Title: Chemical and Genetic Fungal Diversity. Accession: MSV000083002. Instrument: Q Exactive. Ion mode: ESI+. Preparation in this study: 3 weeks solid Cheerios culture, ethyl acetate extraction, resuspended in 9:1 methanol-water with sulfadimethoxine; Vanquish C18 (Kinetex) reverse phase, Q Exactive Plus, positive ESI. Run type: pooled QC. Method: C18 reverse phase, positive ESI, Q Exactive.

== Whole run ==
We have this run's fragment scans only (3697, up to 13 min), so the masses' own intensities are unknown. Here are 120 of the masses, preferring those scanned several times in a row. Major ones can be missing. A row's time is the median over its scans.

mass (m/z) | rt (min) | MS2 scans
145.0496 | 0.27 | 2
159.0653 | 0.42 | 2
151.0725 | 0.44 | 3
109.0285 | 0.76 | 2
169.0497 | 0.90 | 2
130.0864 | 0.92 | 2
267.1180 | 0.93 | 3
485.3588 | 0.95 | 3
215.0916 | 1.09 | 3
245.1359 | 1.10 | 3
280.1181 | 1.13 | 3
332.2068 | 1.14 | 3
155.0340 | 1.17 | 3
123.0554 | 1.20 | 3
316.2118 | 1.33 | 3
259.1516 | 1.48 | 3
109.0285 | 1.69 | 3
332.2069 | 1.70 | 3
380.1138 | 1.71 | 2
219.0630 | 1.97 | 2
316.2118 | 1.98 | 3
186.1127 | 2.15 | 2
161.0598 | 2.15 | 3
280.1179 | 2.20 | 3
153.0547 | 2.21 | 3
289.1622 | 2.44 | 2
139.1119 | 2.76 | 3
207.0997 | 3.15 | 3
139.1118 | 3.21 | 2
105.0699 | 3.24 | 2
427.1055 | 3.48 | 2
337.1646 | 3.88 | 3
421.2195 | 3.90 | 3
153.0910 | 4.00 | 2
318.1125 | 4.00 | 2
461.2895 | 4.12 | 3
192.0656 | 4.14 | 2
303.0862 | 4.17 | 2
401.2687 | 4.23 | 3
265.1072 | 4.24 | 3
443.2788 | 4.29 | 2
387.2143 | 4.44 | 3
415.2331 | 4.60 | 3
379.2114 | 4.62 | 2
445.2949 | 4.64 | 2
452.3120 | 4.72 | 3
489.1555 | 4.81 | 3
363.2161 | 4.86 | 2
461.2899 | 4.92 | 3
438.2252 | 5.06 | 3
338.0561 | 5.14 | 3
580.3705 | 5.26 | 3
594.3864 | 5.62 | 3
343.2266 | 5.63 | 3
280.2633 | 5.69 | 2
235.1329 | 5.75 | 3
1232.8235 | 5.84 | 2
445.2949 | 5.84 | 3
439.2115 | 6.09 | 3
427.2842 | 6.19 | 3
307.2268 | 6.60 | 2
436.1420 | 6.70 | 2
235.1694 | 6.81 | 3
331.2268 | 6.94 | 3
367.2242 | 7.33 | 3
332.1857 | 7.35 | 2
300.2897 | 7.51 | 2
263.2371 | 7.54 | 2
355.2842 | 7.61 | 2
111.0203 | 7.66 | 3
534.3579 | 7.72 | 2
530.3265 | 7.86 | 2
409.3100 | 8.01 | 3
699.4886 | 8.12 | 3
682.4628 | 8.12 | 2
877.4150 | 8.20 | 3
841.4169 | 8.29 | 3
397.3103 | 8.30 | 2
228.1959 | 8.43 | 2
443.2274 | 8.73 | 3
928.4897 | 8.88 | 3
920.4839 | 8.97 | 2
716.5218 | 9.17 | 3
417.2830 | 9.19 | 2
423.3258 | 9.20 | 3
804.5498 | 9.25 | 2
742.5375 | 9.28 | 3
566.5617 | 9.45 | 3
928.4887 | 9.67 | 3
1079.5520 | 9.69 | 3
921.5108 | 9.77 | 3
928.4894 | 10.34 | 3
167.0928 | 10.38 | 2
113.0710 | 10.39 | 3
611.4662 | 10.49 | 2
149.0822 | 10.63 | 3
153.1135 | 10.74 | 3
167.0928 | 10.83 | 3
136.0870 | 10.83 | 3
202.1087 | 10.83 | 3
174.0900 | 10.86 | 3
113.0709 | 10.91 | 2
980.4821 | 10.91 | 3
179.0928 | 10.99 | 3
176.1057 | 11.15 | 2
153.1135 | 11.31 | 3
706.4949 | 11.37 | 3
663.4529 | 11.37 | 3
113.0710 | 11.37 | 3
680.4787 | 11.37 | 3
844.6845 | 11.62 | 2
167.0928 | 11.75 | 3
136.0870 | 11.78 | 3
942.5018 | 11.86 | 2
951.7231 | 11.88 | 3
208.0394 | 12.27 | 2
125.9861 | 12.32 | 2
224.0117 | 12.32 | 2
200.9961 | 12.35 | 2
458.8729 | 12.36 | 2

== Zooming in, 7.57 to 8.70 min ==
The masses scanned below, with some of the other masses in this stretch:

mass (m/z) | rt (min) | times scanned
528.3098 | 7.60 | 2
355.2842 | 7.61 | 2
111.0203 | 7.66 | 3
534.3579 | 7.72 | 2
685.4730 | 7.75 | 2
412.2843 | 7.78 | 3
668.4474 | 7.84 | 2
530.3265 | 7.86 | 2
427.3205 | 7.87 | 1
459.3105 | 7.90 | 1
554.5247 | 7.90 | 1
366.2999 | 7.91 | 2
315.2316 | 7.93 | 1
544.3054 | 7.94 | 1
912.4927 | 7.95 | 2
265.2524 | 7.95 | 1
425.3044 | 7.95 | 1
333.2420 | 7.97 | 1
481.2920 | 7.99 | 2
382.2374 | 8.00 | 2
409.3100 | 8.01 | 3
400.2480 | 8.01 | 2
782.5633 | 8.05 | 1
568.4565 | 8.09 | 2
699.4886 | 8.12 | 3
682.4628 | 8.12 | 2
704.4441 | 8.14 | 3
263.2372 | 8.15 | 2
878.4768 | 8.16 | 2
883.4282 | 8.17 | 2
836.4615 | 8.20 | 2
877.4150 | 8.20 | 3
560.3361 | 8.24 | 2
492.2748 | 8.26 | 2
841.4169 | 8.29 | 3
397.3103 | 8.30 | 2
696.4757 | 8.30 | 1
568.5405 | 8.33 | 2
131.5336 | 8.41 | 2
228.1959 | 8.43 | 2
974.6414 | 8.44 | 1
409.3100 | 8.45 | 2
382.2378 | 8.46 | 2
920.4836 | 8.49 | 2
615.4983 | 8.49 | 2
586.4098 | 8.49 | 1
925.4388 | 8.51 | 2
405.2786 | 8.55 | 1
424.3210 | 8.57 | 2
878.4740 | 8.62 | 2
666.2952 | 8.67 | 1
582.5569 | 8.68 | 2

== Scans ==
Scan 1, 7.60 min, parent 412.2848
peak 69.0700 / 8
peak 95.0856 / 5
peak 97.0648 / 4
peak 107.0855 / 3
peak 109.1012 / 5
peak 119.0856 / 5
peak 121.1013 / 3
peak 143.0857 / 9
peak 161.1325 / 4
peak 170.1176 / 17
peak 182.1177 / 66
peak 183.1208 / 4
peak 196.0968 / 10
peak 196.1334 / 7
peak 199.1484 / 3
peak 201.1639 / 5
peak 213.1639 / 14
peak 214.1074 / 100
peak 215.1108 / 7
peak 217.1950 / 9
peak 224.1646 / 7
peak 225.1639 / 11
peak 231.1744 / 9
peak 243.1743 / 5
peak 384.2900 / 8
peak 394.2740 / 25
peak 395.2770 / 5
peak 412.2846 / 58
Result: Ion formula C26H38NO3+; adduct and structure open. (p = 0.99).
Peak assignments:
- 412.2846: C26H38NO3+ precursor
- 394.2740: C26H36NO2+ (loss of H2O)
- 384.2900: C25H38NO2+ (loss of CO)
- 243.1743: C17H23O+ (loss of C9H15NO2)
- 231.1744: C16H23O+ (loss of C10H15NO2)
- 225.1639: C17H21+ (loss of C9H17NO3)
- 224.1646: C13H22NO2+ (loss of C13H16O)
- 217.1950: C16H25+ (loss of C10H13NO3)
- 213.1639: C16H21+ (loss of C10H17NO3)
- 201.1639: C15H21+
- 196.1334: C11H18NO2+
- 196.0968: C10H14NO3+
- 182.1177: C10H16NO2+
- 170.1176: C9H16NO2+
- 143.0857: C11H11+
- 119.0856: C9H11+
- 109.1012: C8H13+
- 97.0648: C6H9O+
- 95.0856: C7H11+
- 69.0700: C5H9+

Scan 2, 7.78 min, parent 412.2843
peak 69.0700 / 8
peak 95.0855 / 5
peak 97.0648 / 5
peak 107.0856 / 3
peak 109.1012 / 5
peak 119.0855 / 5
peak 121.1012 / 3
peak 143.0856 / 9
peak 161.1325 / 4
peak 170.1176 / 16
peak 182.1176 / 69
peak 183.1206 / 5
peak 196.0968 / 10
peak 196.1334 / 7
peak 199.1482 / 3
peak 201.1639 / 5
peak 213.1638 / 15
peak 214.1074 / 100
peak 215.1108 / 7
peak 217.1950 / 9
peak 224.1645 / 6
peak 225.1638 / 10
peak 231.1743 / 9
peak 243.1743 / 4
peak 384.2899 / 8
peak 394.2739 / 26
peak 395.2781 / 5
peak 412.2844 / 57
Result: Ion formula C26H38NO3+; adduct and structure open. (p = 0.99).
Peak assignments:
- 412.2844: C26H38NO3+ precursor
- 394.2739: C26H36NO2+ (loss of H2O)
- 384.2899: C25H38NO2+ (loss of CO)
- 243.1743: C17H23O+ (loss of C9H15NO2)
- 231.1743: C16H23O+ (loss of C10H15NO2)
- 225.1638: C17H21+ (loss of C9H17NO3)
- 224.1645: C13H22NO2+ (loss of C13H16O)
- 217.1950: C16H25+ (loss of C10H13NO3)
- 213.1638: C16H21+ (loss of C10H17NO3)
- 201.1639: C15H21+
- 196.1334: C11H18NO2+
- 196.0968: C10H14NO3+
- 182.1176: C10H16NO2+
- 170.1176: C9H16NO2+
- 143.0856: C11H11+
- 119.0855: C9H11+
- 109.1012: C8H13+
- 97.0648: C6H9O+
- 95.0855: C7H11+
- 69.0700: C5H9+

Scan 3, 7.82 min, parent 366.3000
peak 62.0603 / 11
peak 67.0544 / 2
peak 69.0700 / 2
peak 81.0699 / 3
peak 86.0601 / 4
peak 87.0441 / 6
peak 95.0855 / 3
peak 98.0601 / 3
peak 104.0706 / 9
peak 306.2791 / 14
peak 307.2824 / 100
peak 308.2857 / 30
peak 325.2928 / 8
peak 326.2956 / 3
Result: Likely formula C22H39NO3 ([M+H]+, ion C22H40NO3+). Much of the strong signal is not assigned to this ion.

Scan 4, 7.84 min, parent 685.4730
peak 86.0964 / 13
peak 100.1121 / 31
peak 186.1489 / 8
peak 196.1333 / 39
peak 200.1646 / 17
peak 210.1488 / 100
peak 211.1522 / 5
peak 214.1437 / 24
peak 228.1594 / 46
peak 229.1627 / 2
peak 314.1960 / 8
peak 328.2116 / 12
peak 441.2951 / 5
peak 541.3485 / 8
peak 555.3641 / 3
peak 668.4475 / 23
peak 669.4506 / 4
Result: Likely formula C35H61N3O9 ([M+NH4]+, ion C35H65N4O9+). (p = 1.00).
Peak assignments:
- 668.4475: C35H62N3O9+ (loss of NH3)
- 541.3485: C28H49N2O8+ (loss of C7H16N2O)
- 441.2951: C23H41N2O6+
- 328.2116: C17H30NO5+
- 314.1960: C16H28NO5+
- 228.1594: C12H22NO3+
- 214.1437: C11H20NO3+
- 210.1488: C12H20NO2+
- 200.1646: C11H22NO2+
- 196.1333: C11H18NO2+
- 186.1489: C10H20NO2+
- 100.1121: C6H14N+
- 86.0964: C5H12N+
Structure candidates for C35H61N3O9 [M+NH4]+, most likely first:
- Enniatin A1, CCC(C)C1C(=O)OC(C(C)C)C(=O)N(C)C(C(C)CC)C(=O)OC(C(C)C)C(=O)N(C)C(C(C)C)C(=O)OC(C(C)C)C(=O)N1C, p=10%
- CCC(C)C1C(=O)OC(C(C)C)C(=O)N(C)C(CC(C)C)C(=O)OC(C(C)C)C(=O)N(C)C(C(C)C)C(=O)OC(C(C)C)C(=O)N1C, p=3%
- not listed, p=87%

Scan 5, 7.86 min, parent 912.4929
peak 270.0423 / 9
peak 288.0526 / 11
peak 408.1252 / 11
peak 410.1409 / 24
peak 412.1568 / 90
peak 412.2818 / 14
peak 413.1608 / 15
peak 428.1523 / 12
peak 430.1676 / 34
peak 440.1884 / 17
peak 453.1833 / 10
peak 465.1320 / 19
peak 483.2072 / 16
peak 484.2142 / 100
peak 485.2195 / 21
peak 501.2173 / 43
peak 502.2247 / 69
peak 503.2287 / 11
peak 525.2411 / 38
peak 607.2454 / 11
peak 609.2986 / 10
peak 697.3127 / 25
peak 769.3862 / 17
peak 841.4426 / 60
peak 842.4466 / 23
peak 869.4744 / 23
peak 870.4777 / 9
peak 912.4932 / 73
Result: Unassigned.

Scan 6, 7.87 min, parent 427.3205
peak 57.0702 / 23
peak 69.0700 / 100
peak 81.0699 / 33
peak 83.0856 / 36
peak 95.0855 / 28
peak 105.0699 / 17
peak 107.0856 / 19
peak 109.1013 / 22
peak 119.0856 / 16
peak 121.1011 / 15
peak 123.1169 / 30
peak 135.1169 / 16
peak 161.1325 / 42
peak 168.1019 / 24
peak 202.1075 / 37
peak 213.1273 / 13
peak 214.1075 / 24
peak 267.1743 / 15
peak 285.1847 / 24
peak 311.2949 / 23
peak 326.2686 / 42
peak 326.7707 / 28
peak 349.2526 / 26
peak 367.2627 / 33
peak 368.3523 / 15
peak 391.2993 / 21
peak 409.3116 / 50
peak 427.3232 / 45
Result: Ion formula probably C28H43O3+. (p = 0.81).
Peak assignments:
- 427.3232: C28H43O3+ precursor
- 409.3116: C28H41O2+ (loss of H2O)
- 391.2993: C28H39O+ (loss of 2 H2O)
- 367.2627: C25H35O2+ (loss of C3H8O)
- 349.2526: C25H33O+
- 311.2949: C20H39O2+ (loss of C8H4O)
- 285.1847: C19H25O2+ (loss of C9H18O)
- 267.1743: C19H23O+ (loss of C9H20O2)
- 213.1273: C15H17O+
- 161.1325: C12H17+
- 135.1169: C10H15+
- 123.1169: C9H15+
- 121.1011: C9H13+
- 119.0856: C9H11+
- 109.1013: C8H13+
- 107.0856: C8H11+
- 105.0699: C8H9+
- 95.0855: C7H11+
- 83.0856: C6H11+
- 81.0699: C6H9+
- 69.0700: C5H9+
- 57.0702: C4H9+

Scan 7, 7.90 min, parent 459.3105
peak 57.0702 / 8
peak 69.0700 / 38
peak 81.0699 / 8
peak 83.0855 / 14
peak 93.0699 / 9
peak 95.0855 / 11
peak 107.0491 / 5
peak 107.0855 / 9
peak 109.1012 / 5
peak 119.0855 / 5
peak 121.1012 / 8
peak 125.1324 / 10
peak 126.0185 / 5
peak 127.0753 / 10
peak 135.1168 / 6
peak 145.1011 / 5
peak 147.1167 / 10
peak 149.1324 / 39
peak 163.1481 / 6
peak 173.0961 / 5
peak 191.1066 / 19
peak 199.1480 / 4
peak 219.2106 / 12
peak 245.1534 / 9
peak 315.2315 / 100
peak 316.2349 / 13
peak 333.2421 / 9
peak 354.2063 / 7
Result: Ion formula C28H43O5+; adduct and structure open. (p = 0.98).
Peak assignments:
- 333.2421: C21H33O3+ (loss of C7H10O2)
- 315.2315: C21H31O2+ (loss of C7H12O3)
- 245.1534: C16H21O2+
- 219.2106: C16H27+
- 199.1480: C15H19+
- 191.1066: C12H15O2+
- 173.0961: C12H13O+
- 163.1481: C12H19+
- 149.1324: C11H17+
- 147.1167: C11H15+
- 145.1011: C11H13+
- 135.1168: C10H15+
- 127.0753: C7H11O2+
- 125.1324: C9H17+
- 121.1012: C9H13+
- 119.0855: C9H11+
- 109.1012: C8H13+
- 107.0855: C8H11+
- 107.0491: C7H7O+
- 95.0855: C7H11+
- 93.0699: C7H9+
- 83.0855: C6H11+
- 81.0699: C6H9+
- 69.0700: C5H9+
- 57.0702: C4H9+

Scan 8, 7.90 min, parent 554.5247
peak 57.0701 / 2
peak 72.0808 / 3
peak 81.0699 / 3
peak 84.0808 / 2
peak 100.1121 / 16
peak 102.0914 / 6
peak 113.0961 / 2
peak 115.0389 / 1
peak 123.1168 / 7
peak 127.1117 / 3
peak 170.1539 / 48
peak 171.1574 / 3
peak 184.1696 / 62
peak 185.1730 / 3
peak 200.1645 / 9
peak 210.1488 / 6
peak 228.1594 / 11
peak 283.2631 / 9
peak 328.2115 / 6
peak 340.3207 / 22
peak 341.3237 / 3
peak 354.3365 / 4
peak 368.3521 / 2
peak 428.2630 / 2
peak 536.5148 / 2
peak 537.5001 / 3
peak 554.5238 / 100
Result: Ion formula probably C33H68N3O3+. This ion alone may not settle the call. (p = 0.60).
Peak assignments:
- 554.5238: C33H68N3O3+ precursor
- 537.5001: C33H65N2O3+ (loss of NH3)
- 354.3365: C22H44NO2+
- 340.3207: C21H42NO2+
- 283.2631: C18H35O2+
- 228.1594: C12H22NO3+
- 210.1488: C12H20NO2+
- 200.1645: C11H22NO2+
- 184.1696: C11H22NO+
- 170.1539: C10H20NO+
- 127.1117: C8H15O+
- 123.1168: C9H15+
- 102.0914: C5H12NO+
- 100.1121: C6H14N+
- 81.0699: C6H9+
- 72.0808: C4H10N+

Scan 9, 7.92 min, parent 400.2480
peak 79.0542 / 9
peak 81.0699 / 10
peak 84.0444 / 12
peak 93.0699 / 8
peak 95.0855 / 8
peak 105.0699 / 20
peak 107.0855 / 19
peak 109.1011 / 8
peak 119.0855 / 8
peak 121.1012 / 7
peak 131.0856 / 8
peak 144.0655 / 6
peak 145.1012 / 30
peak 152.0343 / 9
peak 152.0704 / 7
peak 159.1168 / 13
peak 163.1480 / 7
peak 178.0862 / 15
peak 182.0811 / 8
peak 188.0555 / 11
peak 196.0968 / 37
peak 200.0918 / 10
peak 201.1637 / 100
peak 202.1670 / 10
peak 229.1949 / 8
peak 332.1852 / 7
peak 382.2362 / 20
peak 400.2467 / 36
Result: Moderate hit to Altersetin, CC=CC=CC1C=CC2CC(C)CCC2C1(C)C(O)=C1C(=O)C(C(C)O)N=C1O; C24H33NO4 as [M+H]+. The formula is firmer than the structure. Alternative with the same formula: CC=CC=CC1C=CC2CC(C)CCC2C1(C)C(=O)c1c(O)[nH]c(C(C)O)c1O.
Peak assignments:
- 400.2467: C24H34NO4+ precursor
- 332.1852: C19H26NO4+ (loss of C5H8)
- 201.1637: C15H21+ (loss of C9H13NO4)
- 196.0968: C10H14NO3+
- 182.0811: C9H12NO3+
- 178.0862: C10H12NO2+
- 163.1480: C12H19+
- 159.1168: C12H15+
- 152.0704: C8H10NO2+
- 152.0343: C7H6NO3+
- 145.1012: C11H13+
- 131.0856: C10H11+
- 121.1012: C9H13+
- 119.0855: C9H11+
- 109.1011: C8H13+
- 107.0855: C8H11+
- 105.0699: C8H9+
- 95.0855: C7H11+
- 93.0699: C7H9+
- 84.0444: C4H6NO+
- 81.0699: C6H9+
- 79.0542: C6H7+

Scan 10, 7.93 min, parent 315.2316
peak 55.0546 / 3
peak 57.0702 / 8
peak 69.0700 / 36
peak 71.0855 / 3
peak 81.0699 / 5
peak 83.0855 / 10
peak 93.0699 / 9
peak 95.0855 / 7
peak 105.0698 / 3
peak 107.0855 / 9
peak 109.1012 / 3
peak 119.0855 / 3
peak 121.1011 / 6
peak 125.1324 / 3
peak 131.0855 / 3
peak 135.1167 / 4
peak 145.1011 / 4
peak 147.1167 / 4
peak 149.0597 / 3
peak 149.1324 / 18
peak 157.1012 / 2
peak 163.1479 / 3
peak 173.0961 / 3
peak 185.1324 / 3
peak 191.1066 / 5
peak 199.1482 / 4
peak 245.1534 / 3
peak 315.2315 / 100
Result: Ion formula C21H31O2+; adduct and structure open. (p = 1.00).
Peak assignments:
- 315.2315: C21H31O2+ precursor
- 245.1534: C16H21O2+ (loss of C5H10)
- 199.1482: C15H19+ (loss of C6H12O2)
- 191.1066: C12H15O2+ (loss of C9H16)
- 185.1324: C14H17+ (loss of C7H14O2)
- 173.0961: C12H13O+ (loss of C9H18O)
- 163.1479: C12H19+ (loss of C9H12O2)
- 157.1012: C12H13+ (loss of C9H18O2)
- 149.1324: C11H17+ (loss of C10H14O2)
- 149.0597: C9H9O2+ (loss of C12H22)
- 147.1167: C11H15+ (loss of C10H16O2)
- 145.1011: C11H13+ (loss of C10H18O2)
- 135.1167: C10H15+ (loss of C11H16O2)
- 131.0855: C10H11+ (loss of C11H20O2)
- 125.1324: C9H17+ (loss of C12H14O2)
- 121.1011: C9H13+ (loss of C12H18O2)
- 119.0855: C9H11+ (loss of C12H20O2)
- 109.1012: C8H13+
- 107.0855: C8H11+
- 105.0698: C8H9+
- 95.0855: C7H11+
- 93.0699: C7H9+
- 83.0855: C6H11+
- 81.0699: C6H9+
- 71.0855: C5H11+
- 69.0700: C5H9+
- 57.0702: C4H9+
- 55.0546: C4H7+

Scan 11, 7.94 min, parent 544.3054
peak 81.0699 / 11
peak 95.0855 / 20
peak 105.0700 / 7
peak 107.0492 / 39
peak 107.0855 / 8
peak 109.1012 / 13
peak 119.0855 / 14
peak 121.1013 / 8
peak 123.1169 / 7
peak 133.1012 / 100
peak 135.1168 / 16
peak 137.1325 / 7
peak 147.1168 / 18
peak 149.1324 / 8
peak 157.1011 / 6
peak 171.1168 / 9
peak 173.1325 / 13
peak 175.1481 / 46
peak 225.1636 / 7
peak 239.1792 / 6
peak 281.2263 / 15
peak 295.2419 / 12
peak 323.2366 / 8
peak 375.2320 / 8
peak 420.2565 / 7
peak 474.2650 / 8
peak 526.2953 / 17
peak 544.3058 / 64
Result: Likely formula C34H41NO5 ([M+H]+, ion C34H42NO5+). (p = 0.92).
Peak assignments:
- 544.3058: C34H42NO5+ precursor
- 526.2953: C34H40NO4+ (loss of H2O)
- 474.2650: C30H36NO4+ (loss of C4H6O)
- 375.2320: C26H31O2+ (loss of C8H11NO3)
- 323.2366: C23H31O+
- 295.2419: C22H31+
- 281.2263: C21H29+
- 239.1792: C18H23+
- 225.1636: C17H21+
- 175.1481: C13H19+
- 173.1325: C13H17+
- 171.1168: C13H15+
- 157.1011: C12H13+
- 149.1324: C11H17+
- 147.1168: C11H15+
- 137.1325: C10H17+
- 135.1168: C10H15+
- 133.1012: C10H13+
- 123.1169: C9H15+
- 121.1013: C9H13+
- 119.0855: C9H11+
- 109.1012: C8H13+
- 107.0855: C8H11+
- 107.0492: C7H7O+
- 105.0700: C8H9+
- 95.0855: C7H11+
- 81.0699: C6H9+
Structure candidates for C34H41NO5 [M+H]+, most likely first:
- Phomapyrrolidone C, CC1=CC2(C)C(=C(C)C3C4CC(C)CC(C)C4C4Oc5ccc(cc5)CC5(O)N=C(O)C6(OC56)C(=O)C2C43)C1C, p=26%
- CC1=CC2(C)C(=C(C)C3C4CC(CO)CC(C)C4C4Oc5ccc(cc5)CC5C(=O)NC(=O)C5C(=O)C2C43)C1C, p=5%
- not listed, p=69%

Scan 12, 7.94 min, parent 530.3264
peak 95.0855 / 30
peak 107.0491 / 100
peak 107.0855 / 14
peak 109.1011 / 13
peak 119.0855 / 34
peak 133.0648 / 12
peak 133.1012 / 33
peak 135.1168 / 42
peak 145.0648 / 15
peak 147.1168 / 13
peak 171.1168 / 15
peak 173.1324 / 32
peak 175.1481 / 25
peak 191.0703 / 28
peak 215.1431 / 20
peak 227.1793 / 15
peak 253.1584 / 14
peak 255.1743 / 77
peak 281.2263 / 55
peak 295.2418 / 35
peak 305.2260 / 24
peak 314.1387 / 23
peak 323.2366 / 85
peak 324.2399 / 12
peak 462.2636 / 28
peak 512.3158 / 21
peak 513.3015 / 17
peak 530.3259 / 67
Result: Ion formula C34H44NO4+; adduct and structure open. (p = 0.98).
Peak assignments:
- 530.3259: C34H44NO4+ precursor
- 513.3015: C34H41O4+ (loss of NH3)
- 512.3158: C34H42NO3+ (loss of H2O)
- 462.2636: C29H36NO4+ (loss of C5H8)
- 323.2366: C23H31O+
- 314.1387: C18H20NO4+
- 305.2260: C23H29+
- 295.2418: C22H31+
- 281.2263: C21H29+
- 255.1743: C18H23O+
- 253.1584: C18H21O+
- 227.1793: C17H23+
- 215.1431: C15H19O+
- 191.0703: C11H11O3+
- 175.1481: C13H19+
- 173.1324: C13H17+
- 171.1168: C13H15+
- 147.1168: C11H15+
- 145.0648: C10H9O+
- 135.1168: C10H15+
- 133.1012: C10H13+
- 133.0648: C9H9O+
- 119.0855: C9H11+
- 109.1011: C8H13+
- 107.0855: C8H11+
- 107.0491: C7H7O+
- 95.0855: C7H11+

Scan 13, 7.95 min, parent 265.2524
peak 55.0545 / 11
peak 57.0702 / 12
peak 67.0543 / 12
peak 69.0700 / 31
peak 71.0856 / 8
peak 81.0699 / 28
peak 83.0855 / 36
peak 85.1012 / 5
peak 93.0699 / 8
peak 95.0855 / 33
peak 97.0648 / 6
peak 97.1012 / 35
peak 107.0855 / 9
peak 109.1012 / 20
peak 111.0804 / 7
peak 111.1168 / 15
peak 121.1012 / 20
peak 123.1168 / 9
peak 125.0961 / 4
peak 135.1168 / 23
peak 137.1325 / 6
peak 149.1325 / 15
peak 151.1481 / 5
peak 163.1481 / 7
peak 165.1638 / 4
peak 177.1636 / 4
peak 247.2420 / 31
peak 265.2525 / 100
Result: Ion formula C18H33O+; adduct and structure open. (p = 1.00).
Peak assignments:
- 265.2525: C18H33O+ precursor
- 247.2420: C18H31+ (loss of H2O)
- 177.1636: C13H21+ (loss of C5H12O)
- 165.1638: C12H21+ (loss of C6H12O)
- 163.1481: C12H19+ (loss of C6H14O)
- 151.1481: C11H19+ (loss of C7H14O)
- 149.1325: C11H17+ (loss of C7H16O)
- 137.1325: C10H17+ (loss of C8H16O)
- 135.1168: C10H15+ (loss of C8H18O)
- 125.0961: C8H13O+ (loss of C10H20)
- 123.1168: C9H15+ (loss of C9H18O)
- 121.1012: C9H13+ (loss of C9H20O)
- 111.1168: C8H15+ (loss of C10H18O)
- 111.0804: C7H11O+ (loss of C11H22)
- 109.1012: C8H13+ (loss of C10H20O)
- 107.0855: C8H11+ (loss of C10H22O)
- 97.1012: C7H13+ (loss of C11H20O)
- 97.0648: C6H9O+ (loss of C12H24)
- 95.0855: C7H11+ (loss of C11H22O)
- 93.0699: C7H9+ (loss of C11H24O)
- 85.1012: C6H13+ (loss of C12H20O)
- 83.0855: C6H11+ (loss of C12H22O)
- 81.0699: C6H9+ (loss of C12H24O)
- 71.0856: C5H11+ (loss of C13H22O)
- 69.0700: C5H9+ (loss of C13H24O)
- 67.0543: C5H7+ (loss of C13H26O)
- 57.0702: C4H9+
- 55.0545: C4H7+

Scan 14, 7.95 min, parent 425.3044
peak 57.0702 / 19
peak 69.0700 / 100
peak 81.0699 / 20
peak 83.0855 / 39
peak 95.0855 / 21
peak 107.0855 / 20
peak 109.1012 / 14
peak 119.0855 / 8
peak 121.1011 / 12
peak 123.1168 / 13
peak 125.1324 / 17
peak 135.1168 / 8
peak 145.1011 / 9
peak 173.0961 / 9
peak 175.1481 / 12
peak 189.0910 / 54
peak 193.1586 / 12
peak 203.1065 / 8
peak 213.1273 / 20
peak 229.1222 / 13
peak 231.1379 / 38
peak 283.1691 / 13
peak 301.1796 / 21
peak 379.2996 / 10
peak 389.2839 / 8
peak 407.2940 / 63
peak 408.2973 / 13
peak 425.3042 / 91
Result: Ion formula C28H41O3+; adduct and structure open. (p = 1.00).
Peak assignments:
- 425.3042: C28H41O3+ precursor
- 407.2940: C28H39O2+ (loss of H2O)
- 389.2839: C28H37O+ (loss of 2 H2O)
- 379.2996: C27H39O+ (loss of CH2O2)
- 301.1796: C19H25O3+ (loss of C9H16)
- 283.1691: C19H23O2+ (loss of C9H18O)
- 231.1379: C15H19O2+ (loss of C13H22O)
- 229.1222: C15H17O2+ (loss of C13H24O)
- 213.1273: C15H17O+
- 203.1065: C13H15O2+
- 193.1586: C13H21O+
- 189.0910: C12H13O2+
- 175.1481: C13H19+
- 173.0961: C12H13O+
- 145.1011: C11H13+
- 135.1168: C10H15+
- 125.1324: C9H17+
- 123.1168: C9H15+
- 121.1011: C9H13+
- 119.0855: C9H11+
- 109.1012: C8H13+
- 107.0855: C8H11+
- 95.0855: C7H11+
- 83.0855: C6H11+
- 81.0699: C6H9+
- 69.0700: C5H9+
- 57.0702: C4H9+

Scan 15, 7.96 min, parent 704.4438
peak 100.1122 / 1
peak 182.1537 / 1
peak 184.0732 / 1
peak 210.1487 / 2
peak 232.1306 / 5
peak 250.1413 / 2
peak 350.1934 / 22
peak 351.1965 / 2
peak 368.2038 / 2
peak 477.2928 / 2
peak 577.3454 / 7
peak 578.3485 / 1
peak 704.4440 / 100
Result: Neutral formula C36H63N3O9 ([M+Na]+); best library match Enniatin A, SMILES CCC(C)C1C(=O)OC(C(C)C)C(=O)N(C)C(C(C)CC)C(=O)OC(C(C)C)C(=O)N(C)C(C(C)CC)C(=O)OC(C(C)C)C(=O)N1C. A positional isomer or stereoisomer could give the same spectrum.
Peak assignments:
- 704.4440: C36H63N3NaO9+ precursor
- 577.3454: C29H50N2NaO8+ (loss of C7H13NO)
- 477.2928: C24H42N2NaO6+
- 250.1413: C12H21NNaO3+
- 232.1306: C12H19NNaO2+
- 210.1487: C12H20NO2+
- 182.1537: C11H20NO+
- 100.1122: C6H14N+

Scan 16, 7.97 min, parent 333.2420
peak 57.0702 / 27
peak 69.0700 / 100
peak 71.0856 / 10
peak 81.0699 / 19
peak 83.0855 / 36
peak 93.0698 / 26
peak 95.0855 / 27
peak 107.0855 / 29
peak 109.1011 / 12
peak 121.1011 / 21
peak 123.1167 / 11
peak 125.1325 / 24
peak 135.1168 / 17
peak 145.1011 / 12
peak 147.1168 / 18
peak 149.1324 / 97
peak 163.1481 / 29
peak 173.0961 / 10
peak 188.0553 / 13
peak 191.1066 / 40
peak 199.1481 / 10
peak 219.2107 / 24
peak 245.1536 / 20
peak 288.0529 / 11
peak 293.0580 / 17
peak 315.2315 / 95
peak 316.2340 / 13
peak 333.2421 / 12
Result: Ion formula C21H33O3+; adduct and structure open. (p = 1.00).
Peak assignments:
- 333.2421: C21H33O3+ precursor
- 315.2315: C21H31O2+ (loss of H2O)
- 245.1536: C16H21O2+ (loss of C5H12O)
- 219.2107: C16H27+ (loss of C5H6O3)
- 199.1481: C15H19+ (loss of C6H14O3)
- 191.1066: C12H15O2+ (loss of C9H18O)
- 173.0961: C12H13O+ (loss of C9H20O2)
- 163.1481: C12H19+ (loss of C9H14O3)
- 149.1324: C11H17+ (loss of C10H16O3)
- 147.1168: C11H15+ (loss of C10H18O3)
- 145.1011: C11H13+ (loss of C10H20O3)
- 135.1168: C10H15+ (loss of C11H18O3)
- 125.1325: C9H17+
- 123.1167: C9H15+
- 121.1011: C9H13+
- 109.1011: C8H13+
- 107.0855: C8H11+
- 95.0855: C7H11+
- 93.0698: C7H9+
- 83.0855: C6H11+
- 81.0699: C6H9+
- 71.0856: C5H11+
- 69.0700: C5H9+
- 57.0702: C4H9+

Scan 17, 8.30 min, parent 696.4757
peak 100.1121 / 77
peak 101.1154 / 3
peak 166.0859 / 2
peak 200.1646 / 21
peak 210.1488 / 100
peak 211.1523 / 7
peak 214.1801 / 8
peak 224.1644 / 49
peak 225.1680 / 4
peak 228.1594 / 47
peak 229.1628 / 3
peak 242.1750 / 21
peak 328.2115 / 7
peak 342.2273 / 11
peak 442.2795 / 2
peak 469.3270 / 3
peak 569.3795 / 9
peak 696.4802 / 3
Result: Ion formula C37H66N3O9+; adduct and structure open. (p = 0.96).
Peak assignments:
- 696.4802: C37H66N3O9+ precursor
- 569.3795: C30H53N2O8+ (loss of C7H13NO)
- 342.2273: C18H32NO5+
- 328.2115: C17H30NO5+
- 242.1750: C13H24NO3+
- 228.1594: C12H22NO3+
- 224.1644: C13H22NO2+
- 214.1801: C12H24NO2+
- 210.1488: C12H20NO2+
- 200.1646: C11H22NO2+
- 100.1121: C6H14N+

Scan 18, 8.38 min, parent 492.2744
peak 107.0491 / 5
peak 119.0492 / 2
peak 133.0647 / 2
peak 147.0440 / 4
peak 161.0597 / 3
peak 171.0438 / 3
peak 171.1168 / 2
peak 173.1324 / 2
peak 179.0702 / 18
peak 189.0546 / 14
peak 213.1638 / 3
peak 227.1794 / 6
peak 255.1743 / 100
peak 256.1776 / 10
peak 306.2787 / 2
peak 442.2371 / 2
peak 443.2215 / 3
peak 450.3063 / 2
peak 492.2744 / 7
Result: Ion formula probably C30H38NO5+. (p = 0.59).
Peak assignments:
- 492.2744: C30H38NO5+ precursor
- 255.1743: C18H23O+
- 227.1794: C17H23+
- 189.0546: C11H9O3+
- 179.0702: C10H11O3+
- 147.0440: C9H7O2+
- 107.0491: C7H7O+

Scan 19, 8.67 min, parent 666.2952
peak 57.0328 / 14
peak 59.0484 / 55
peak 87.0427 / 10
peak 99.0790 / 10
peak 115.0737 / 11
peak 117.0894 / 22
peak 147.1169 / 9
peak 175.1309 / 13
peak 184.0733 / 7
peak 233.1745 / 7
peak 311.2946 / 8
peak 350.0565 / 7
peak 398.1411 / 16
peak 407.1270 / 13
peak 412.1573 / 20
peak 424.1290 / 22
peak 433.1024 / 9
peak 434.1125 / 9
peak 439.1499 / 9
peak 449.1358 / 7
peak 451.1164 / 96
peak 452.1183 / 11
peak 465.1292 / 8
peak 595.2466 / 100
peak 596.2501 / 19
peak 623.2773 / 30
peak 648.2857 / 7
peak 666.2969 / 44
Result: C35H37FN9O4+ fits the precursor's mass; [M+H]+ of C35H36FN9O4. Structure not assigned.
Peak assignments:
- 666.2969: C35H37FN9O4+ precursor
- 648.2857: C35H35FN9O3+ (loss of H2O)
- 595.2466: C33H32FN6O4+ (loss of C2H5N3)
- 451.1164: C24H15N6O4+
- 233.1745: C12H25O4+
- 147.1169: C11H15+
- 59.0484: C3H7O+
- 57.0328: C3H5O+

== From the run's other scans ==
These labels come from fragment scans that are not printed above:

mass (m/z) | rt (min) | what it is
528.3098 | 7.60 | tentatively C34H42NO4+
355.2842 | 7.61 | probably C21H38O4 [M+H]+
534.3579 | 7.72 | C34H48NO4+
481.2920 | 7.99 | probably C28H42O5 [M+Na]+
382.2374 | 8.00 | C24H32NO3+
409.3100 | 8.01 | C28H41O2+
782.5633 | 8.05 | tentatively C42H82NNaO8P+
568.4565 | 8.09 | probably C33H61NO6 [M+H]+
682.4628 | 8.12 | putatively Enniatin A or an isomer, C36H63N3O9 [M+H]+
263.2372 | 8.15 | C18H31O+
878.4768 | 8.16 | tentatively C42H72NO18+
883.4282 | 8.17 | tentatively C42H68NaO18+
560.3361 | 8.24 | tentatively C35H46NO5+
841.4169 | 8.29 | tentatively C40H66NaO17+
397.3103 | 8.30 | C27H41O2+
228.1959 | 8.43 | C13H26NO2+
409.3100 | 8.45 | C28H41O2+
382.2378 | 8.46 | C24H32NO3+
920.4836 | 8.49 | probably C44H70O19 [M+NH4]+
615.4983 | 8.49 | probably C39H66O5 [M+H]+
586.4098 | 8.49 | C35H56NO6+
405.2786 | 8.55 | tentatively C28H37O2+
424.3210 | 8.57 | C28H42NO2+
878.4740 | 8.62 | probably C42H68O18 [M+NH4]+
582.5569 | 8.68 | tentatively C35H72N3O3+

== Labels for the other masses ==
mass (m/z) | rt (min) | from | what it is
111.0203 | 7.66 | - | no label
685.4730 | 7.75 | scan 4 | probably C35H61N3O9 [M+NH4]+
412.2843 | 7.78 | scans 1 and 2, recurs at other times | C26H38NO3+ (perhaps background, or a peak's tail)
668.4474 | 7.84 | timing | probably [M+H]+ of the molecule that gives 685.4730 (C35H61N3O9)
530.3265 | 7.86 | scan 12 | C34H44NO4+
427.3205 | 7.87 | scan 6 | tentatively C28H43O3+
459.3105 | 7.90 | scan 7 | C28H43O5+
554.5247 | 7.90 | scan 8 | tentatively C33H68N3O3+
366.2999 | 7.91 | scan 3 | probably C22H39NO3 [M+H]+ (the spectrum may be mixed)
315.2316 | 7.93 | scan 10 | C21H31O2+
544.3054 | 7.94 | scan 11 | probably C34H41NO5 [M+H]+
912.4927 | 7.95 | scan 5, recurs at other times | no label (perhaps background, or a peak's tail)
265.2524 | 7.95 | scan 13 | C18H33O+
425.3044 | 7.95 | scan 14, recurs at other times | C28H41O3+ (perhaps background, or a peak's tail)
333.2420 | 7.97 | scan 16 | C21H33O3+
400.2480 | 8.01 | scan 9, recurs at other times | tentatively Altersetin or an isomer, C24H33NO4 [M+H]+ (perhaps background, or a peak's tail)
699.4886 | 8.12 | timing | probably [M+NH4]+ of the molecule that gives 682.4628 (putatively Enniatin A or an isomer)
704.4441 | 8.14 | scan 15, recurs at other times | putatively Enniatin A or an isomer, C36H63N3O9 [M+Na]+ (perhaps background, or a peak's tail)
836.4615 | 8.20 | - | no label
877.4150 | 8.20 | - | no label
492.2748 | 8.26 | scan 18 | tentatively C30H38NO5+
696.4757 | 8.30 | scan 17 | C37H66N3O9+
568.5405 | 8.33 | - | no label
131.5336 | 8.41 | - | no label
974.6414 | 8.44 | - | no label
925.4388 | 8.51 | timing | probably [M+Na]+ of the molecule that gives 920.4836 (C44H70O19)
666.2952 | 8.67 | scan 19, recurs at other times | probably C35H36FN9O4 [M+H]+ (perhaps background, or a peak's tail)

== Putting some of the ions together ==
- At 7.75 min, 2 masses probably come from one molecule, C35H61N3O9: 685.4730 [M+NH4]+ and 668.4474 [M+H]+.
- At 8.12 min, 2 masses probably come from one molecule, putatively Enniatin A or an isomer (C36H63N3O9): 682.4628 [M+H]+ and 699.4886 [M+NH4]+.
- At 8.49 min, 2 masses probably come from one molecule, C44H70O19: 920.4836 [M+NH4]+ and 925.4388 [M+Na]+.